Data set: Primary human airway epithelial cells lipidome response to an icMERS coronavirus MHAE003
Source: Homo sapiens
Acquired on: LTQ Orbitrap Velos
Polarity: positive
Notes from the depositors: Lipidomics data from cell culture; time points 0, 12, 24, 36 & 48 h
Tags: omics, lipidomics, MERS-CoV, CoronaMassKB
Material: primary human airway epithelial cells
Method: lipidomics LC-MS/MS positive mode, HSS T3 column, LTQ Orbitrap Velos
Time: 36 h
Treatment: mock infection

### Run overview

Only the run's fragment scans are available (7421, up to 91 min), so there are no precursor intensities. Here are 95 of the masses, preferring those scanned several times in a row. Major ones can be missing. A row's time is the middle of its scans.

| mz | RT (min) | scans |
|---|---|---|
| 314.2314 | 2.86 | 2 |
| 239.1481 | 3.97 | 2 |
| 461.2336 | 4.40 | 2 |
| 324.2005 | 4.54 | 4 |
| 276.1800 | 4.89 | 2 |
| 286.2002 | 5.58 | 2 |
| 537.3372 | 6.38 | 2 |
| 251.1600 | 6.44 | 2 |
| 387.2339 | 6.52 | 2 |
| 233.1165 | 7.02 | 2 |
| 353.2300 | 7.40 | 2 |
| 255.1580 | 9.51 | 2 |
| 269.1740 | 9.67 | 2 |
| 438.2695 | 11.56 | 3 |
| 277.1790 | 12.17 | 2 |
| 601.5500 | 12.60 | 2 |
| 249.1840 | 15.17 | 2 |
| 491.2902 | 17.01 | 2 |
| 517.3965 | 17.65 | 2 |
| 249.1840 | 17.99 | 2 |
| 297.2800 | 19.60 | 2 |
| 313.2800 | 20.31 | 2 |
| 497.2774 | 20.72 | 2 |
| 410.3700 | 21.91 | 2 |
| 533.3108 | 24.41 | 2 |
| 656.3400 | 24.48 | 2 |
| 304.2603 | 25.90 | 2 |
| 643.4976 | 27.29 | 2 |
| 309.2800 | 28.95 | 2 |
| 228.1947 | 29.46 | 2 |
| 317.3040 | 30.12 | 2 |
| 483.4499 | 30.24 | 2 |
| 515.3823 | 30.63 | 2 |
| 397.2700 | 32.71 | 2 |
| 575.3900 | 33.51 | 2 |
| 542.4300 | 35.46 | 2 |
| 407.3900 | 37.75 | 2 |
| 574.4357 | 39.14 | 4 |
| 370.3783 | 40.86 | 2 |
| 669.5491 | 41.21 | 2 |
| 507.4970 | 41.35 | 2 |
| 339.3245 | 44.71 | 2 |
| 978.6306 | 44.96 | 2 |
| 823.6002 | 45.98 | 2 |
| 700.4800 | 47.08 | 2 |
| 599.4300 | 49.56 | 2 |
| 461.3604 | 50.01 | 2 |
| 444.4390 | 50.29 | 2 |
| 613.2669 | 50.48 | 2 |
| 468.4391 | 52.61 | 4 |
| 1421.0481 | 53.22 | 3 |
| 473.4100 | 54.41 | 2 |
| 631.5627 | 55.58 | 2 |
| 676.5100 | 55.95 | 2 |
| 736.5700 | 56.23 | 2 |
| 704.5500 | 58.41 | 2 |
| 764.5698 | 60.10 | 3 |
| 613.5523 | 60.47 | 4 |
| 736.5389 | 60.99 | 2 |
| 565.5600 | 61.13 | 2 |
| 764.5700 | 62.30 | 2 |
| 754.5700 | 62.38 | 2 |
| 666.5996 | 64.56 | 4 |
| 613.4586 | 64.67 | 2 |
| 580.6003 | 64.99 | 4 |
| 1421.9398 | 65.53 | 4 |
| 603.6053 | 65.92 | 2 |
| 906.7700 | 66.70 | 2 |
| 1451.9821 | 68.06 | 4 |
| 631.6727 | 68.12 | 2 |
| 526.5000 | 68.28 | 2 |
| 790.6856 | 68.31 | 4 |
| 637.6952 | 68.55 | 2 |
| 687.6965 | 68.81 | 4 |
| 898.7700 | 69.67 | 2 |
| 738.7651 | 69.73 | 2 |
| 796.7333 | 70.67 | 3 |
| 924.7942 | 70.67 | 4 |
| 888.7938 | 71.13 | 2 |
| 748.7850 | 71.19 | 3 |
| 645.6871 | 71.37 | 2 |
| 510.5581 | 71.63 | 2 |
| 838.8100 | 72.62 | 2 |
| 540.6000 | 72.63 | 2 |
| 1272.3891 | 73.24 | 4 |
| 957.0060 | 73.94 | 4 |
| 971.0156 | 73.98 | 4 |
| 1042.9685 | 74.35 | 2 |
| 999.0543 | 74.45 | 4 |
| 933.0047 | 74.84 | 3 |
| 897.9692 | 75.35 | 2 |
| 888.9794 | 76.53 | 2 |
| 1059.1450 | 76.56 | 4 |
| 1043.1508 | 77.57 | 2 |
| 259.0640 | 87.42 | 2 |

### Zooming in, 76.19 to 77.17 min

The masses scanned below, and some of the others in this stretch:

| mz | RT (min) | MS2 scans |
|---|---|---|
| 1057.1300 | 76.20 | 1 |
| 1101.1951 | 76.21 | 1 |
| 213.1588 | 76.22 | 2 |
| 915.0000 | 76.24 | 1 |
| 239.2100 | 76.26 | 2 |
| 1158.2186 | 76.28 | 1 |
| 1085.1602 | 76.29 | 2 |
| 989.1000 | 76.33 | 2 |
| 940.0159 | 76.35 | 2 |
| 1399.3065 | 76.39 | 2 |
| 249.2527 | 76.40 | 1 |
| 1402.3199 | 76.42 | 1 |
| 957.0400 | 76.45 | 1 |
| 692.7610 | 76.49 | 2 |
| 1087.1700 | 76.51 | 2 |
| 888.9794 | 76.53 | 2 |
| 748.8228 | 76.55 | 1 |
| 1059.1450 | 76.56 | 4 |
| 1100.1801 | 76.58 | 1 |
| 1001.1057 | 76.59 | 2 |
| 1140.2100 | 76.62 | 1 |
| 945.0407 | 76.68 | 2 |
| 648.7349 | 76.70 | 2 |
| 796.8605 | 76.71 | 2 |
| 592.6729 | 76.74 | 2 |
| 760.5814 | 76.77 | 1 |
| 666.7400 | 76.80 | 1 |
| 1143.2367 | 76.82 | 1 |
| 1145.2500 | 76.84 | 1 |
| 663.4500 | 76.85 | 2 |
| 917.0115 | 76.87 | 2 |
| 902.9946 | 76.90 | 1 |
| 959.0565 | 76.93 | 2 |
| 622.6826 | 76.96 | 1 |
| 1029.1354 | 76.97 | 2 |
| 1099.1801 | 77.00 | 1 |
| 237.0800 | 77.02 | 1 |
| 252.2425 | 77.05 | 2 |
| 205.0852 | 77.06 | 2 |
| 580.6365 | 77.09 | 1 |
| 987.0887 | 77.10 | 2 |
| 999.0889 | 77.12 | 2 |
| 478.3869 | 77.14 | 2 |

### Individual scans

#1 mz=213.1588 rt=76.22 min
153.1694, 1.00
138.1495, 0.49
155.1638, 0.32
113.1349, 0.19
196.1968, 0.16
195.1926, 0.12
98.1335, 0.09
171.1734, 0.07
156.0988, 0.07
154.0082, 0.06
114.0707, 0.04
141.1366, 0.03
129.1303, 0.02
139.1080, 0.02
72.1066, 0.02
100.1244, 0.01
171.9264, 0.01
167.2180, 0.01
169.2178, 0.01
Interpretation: The ion is C11H21N2O2+. This scan alone may not settle the call. Much of the strong signal is not assigned to this ion.

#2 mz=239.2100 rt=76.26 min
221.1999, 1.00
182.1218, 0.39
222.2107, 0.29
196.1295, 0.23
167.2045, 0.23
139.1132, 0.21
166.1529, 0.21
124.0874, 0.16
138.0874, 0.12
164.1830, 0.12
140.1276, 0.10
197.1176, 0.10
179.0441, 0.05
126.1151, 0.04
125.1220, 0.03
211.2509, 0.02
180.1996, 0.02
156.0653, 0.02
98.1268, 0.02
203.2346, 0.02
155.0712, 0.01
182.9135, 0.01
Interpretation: The ion is C14H27N2O+. This scan alone may not settle the call.

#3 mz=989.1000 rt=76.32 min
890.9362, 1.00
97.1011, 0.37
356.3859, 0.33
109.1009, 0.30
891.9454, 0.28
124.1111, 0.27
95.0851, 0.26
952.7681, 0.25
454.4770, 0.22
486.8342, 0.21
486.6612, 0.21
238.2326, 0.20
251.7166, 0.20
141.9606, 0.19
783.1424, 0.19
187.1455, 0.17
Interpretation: Small ions: 124.1111 C8H14N+, 109.1009 C8H13+, 97.1011 C7H13+, 95.0851 C7H11+. No formula scored well. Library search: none.

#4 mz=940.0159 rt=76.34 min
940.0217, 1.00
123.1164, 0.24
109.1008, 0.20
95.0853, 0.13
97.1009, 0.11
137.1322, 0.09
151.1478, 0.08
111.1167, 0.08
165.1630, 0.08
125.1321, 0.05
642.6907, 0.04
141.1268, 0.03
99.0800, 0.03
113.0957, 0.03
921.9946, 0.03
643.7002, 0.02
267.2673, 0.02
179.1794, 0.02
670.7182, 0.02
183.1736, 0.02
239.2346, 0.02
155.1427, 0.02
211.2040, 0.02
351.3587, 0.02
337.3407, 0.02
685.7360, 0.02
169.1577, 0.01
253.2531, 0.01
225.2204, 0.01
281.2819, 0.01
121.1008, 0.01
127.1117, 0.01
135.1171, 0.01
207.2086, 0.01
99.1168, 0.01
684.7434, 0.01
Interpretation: Small ions: 165.1630 C12H21+, 151.1478 C11H19+, 137.1322 C10H17+, 135.1171 C10H15+, 125.1321 C9H17+, 123.1164 C9H15+, 121.1008 C9H13+, 111.1167 C8H15+, 109.1008 C8H13+, 99.1168 C7H15+, 97.1009 C7H13+, 95.0853 C7H11+. No formula scored well. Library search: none.

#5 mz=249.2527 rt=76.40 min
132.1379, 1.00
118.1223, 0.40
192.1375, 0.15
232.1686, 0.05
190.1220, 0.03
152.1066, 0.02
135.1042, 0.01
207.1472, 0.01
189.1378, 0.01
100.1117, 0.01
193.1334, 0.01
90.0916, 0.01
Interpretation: Small ions: 132.1379 C7H18NO+, 118.1223 C6H16NO+. No formula scored well. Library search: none.

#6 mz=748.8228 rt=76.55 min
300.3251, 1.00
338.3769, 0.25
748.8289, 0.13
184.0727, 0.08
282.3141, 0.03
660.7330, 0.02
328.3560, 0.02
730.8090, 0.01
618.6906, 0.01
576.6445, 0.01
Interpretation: Tentative formulas, best first: C51H106NO+ 0.89. Under C51H106NO+: fragments: 338.3769 C23H48N+, 300.3251 C19H42NO+. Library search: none.

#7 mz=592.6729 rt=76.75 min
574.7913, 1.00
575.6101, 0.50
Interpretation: Best ion formula, uncertain: C41H86N+.

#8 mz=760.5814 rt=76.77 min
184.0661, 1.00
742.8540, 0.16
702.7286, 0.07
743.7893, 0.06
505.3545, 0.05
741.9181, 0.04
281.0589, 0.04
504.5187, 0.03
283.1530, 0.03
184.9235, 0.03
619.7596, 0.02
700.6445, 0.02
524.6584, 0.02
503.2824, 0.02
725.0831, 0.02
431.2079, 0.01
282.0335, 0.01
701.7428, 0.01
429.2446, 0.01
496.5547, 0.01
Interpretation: The ion is C42H83NO8P+.

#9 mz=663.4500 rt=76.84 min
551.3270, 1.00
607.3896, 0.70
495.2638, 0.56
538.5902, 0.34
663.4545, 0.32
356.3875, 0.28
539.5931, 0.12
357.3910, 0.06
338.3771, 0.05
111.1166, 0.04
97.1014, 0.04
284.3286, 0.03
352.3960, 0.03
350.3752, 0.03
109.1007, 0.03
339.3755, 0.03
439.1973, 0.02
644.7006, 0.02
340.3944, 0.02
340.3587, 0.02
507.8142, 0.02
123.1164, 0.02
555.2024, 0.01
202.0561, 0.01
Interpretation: [M+H]+ of C42H63O4P, probably Tris(2,4-di-tert-butylphenyl)phosphate, CC(C)(C)c1ccc(OP(=O)(Oc2ccc(C(C)(C)C)cc2C(C)(C)C)Oc2ccc(C(C)(C)C)cc2C(C)(C)C)c(C(C)(C)C)c1. This scan alone may not settle the call. (p = 0.74).
Chance of each structure for C42H63O4P [M+H]+: 74% Tris(2,4-di-tert-butylphenyl)phosphate, CC(C)(C)c1ccc(OP(=O)(Oc2ccc(C(C)(C)C)cc2C(C)(C)C)Oc2ccc(C(C)(C)C)cc2C(C)(C)C)c(C(C)(C)C)c1 | 4% tris(3,5-ditert-butylphenyl) phosphate, CC(C)(C)c1cc(OP(=O)(Oc2cc(C(C)(C)C)cc(C(C)(C)C)c2)Oc2cc(C(C)(C)C)cc(C(C)(C)C)c2)cc(C(C)(C)C)c1 | 22% not listed
Peak formulas, by exact mass: m/z 495.2638 C30H40O4P+ | m/z 551.3270 C34H48O4P+ | m/z 607.3896 C38H56O4P+ (C4H8 lost) | m/z 663.4545 precursor

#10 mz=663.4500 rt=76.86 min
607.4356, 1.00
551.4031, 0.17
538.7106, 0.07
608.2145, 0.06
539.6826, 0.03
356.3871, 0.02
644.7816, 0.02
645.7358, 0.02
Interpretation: The ion is C42H64O4P+. This scan alone may not settle the call. Much of the strong signal is not assigned to this ion.

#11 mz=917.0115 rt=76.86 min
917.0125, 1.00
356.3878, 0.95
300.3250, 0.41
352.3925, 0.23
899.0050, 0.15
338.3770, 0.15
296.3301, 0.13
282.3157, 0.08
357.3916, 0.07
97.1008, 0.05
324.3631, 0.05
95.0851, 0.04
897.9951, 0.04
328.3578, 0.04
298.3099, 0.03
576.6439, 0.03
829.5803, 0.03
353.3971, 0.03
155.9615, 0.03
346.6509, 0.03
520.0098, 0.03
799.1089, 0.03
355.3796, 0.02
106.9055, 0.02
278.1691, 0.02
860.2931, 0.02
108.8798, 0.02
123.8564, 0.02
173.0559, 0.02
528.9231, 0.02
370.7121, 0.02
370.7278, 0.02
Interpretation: Mass differences fit H2O to 899.0050. Small ions: 97.1008 C7H13+. No formula scored well. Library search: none.

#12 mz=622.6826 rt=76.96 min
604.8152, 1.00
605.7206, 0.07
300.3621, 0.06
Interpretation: Best ion formula, uncertain: C42H88NO+. This scan alone may not settle the call.

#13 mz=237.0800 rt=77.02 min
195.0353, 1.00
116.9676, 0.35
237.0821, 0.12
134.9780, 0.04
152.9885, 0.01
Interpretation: Reads as inorganic or metal-containing ion. (p = 0.93)

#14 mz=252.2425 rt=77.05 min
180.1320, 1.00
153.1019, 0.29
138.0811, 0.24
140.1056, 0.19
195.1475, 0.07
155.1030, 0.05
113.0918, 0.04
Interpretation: The ion is C15H30N3+. This scan alone may not settle the call. Much of the strong signal is not assigned to this ion.

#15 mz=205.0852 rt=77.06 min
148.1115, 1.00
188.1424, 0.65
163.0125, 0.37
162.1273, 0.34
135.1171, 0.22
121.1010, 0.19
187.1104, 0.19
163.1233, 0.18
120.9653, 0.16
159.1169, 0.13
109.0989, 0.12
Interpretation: Best ion formula, uncertain: C12H13O3+. This scan alone may not settle the call.

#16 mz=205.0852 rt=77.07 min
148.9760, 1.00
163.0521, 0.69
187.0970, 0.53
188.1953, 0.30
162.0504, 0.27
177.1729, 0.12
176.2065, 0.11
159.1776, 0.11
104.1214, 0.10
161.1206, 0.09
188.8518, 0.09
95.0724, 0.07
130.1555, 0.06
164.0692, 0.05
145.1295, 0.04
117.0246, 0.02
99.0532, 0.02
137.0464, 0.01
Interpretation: Best ion formula, uncertain: C12H13O3+. This scan alone may not settle the call. Much of the strong signal is not assigned to this ion.

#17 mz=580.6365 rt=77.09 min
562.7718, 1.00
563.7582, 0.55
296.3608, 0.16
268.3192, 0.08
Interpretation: Best ion formula, uncertain: C39H82NO+.

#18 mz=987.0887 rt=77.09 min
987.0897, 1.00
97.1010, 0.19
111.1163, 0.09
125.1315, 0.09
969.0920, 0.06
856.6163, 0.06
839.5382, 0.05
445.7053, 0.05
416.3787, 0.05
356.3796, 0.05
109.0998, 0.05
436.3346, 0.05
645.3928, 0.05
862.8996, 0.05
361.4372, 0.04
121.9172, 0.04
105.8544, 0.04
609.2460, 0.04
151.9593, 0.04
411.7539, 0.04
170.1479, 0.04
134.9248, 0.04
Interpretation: Small ions: 125.1315 C9H17+, 111.1163 C8H15+, 97.1010 C7H13+. No formula scored well. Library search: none.

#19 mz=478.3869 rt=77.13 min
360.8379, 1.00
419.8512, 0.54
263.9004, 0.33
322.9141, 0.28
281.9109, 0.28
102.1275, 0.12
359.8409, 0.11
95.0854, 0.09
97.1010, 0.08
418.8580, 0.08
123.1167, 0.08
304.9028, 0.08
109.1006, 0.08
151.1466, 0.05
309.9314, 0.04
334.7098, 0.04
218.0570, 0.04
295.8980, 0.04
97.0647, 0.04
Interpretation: Small ions: 123.1167 C9H15+, 109.1006 C8H13+, 102.1275 C6H16N+, 97.1010 C7H13+, 95.0854 C7H11+. No formula scored well. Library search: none.

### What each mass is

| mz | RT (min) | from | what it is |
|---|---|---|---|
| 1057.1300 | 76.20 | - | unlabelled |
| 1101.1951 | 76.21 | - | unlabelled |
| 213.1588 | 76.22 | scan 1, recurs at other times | probably C11H21N2O2+ (the spectrum may be mixed) (perhaps background, or a peak's tail) |
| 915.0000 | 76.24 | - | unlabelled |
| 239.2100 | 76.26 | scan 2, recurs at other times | probably C14H27N2O+ (perhaps background, or a peak's tail) |
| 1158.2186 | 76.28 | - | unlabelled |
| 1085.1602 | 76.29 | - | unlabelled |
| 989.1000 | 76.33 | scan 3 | unlabelled |
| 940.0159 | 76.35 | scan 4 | unlabelled |
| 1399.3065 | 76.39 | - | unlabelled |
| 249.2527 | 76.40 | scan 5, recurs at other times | unlabelled (perhaps background, or a peak's tail) |
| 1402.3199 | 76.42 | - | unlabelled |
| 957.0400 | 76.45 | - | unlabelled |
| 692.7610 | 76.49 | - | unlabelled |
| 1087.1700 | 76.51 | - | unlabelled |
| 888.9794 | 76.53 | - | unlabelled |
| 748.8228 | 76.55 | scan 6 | unlabelled |
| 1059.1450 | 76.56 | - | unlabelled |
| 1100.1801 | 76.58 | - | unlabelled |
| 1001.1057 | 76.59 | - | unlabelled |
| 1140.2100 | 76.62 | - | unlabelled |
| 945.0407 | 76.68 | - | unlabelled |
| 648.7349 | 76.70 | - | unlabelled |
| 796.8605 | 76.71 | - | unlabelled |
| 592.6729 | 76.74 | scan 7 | tentatively C41H86N+ |
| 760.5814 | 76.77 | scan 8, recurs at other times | probably C42H83NO8P+ (perhaps background, or a peak's tail) |
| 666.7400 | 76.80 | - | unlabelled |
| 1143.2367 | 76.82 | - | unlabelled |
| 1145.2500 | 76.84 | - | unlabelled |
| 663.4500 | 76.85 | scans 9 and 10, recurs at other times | likely Tris(2,4-di-tert-butylphenyl)phosphate, C42H63O4P [M+H]+, usually a lab contaminant (perhaps background, or a peak's tail) |
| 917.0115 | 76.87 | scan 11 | unlabelled |
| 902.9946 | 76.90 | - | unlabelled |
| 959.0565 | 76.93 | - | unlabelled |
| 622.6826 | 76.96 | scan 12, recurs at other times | tentatively C42H88NO+ (perhaps background, or a peak's tail) |
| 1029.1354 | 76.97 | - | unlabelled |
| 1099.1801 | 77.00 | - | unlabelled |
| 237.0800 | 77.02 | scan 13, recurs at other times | probably an inorganic or metal-containing ion (perhaps background, or a peak's tail) |
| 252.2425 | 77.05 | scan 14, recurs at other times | probably C15H30N3+ (the spectrum may be mixed) (perhaps background, or a peak's tail) |
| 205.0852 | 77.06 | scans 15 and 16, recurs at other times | tentatively C12H13O3+ (perhaps background, or a peak's tail) |
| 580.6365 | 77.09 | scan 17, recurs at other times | tentatively C39H82NO+ (perhaps background, or a peak's tail) |
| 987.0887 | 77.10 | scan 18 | unlabelled |
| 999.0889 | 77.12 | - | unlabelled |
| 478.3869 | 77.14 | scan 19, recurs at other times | unlabelled (perhaps background, or a peak's tail) |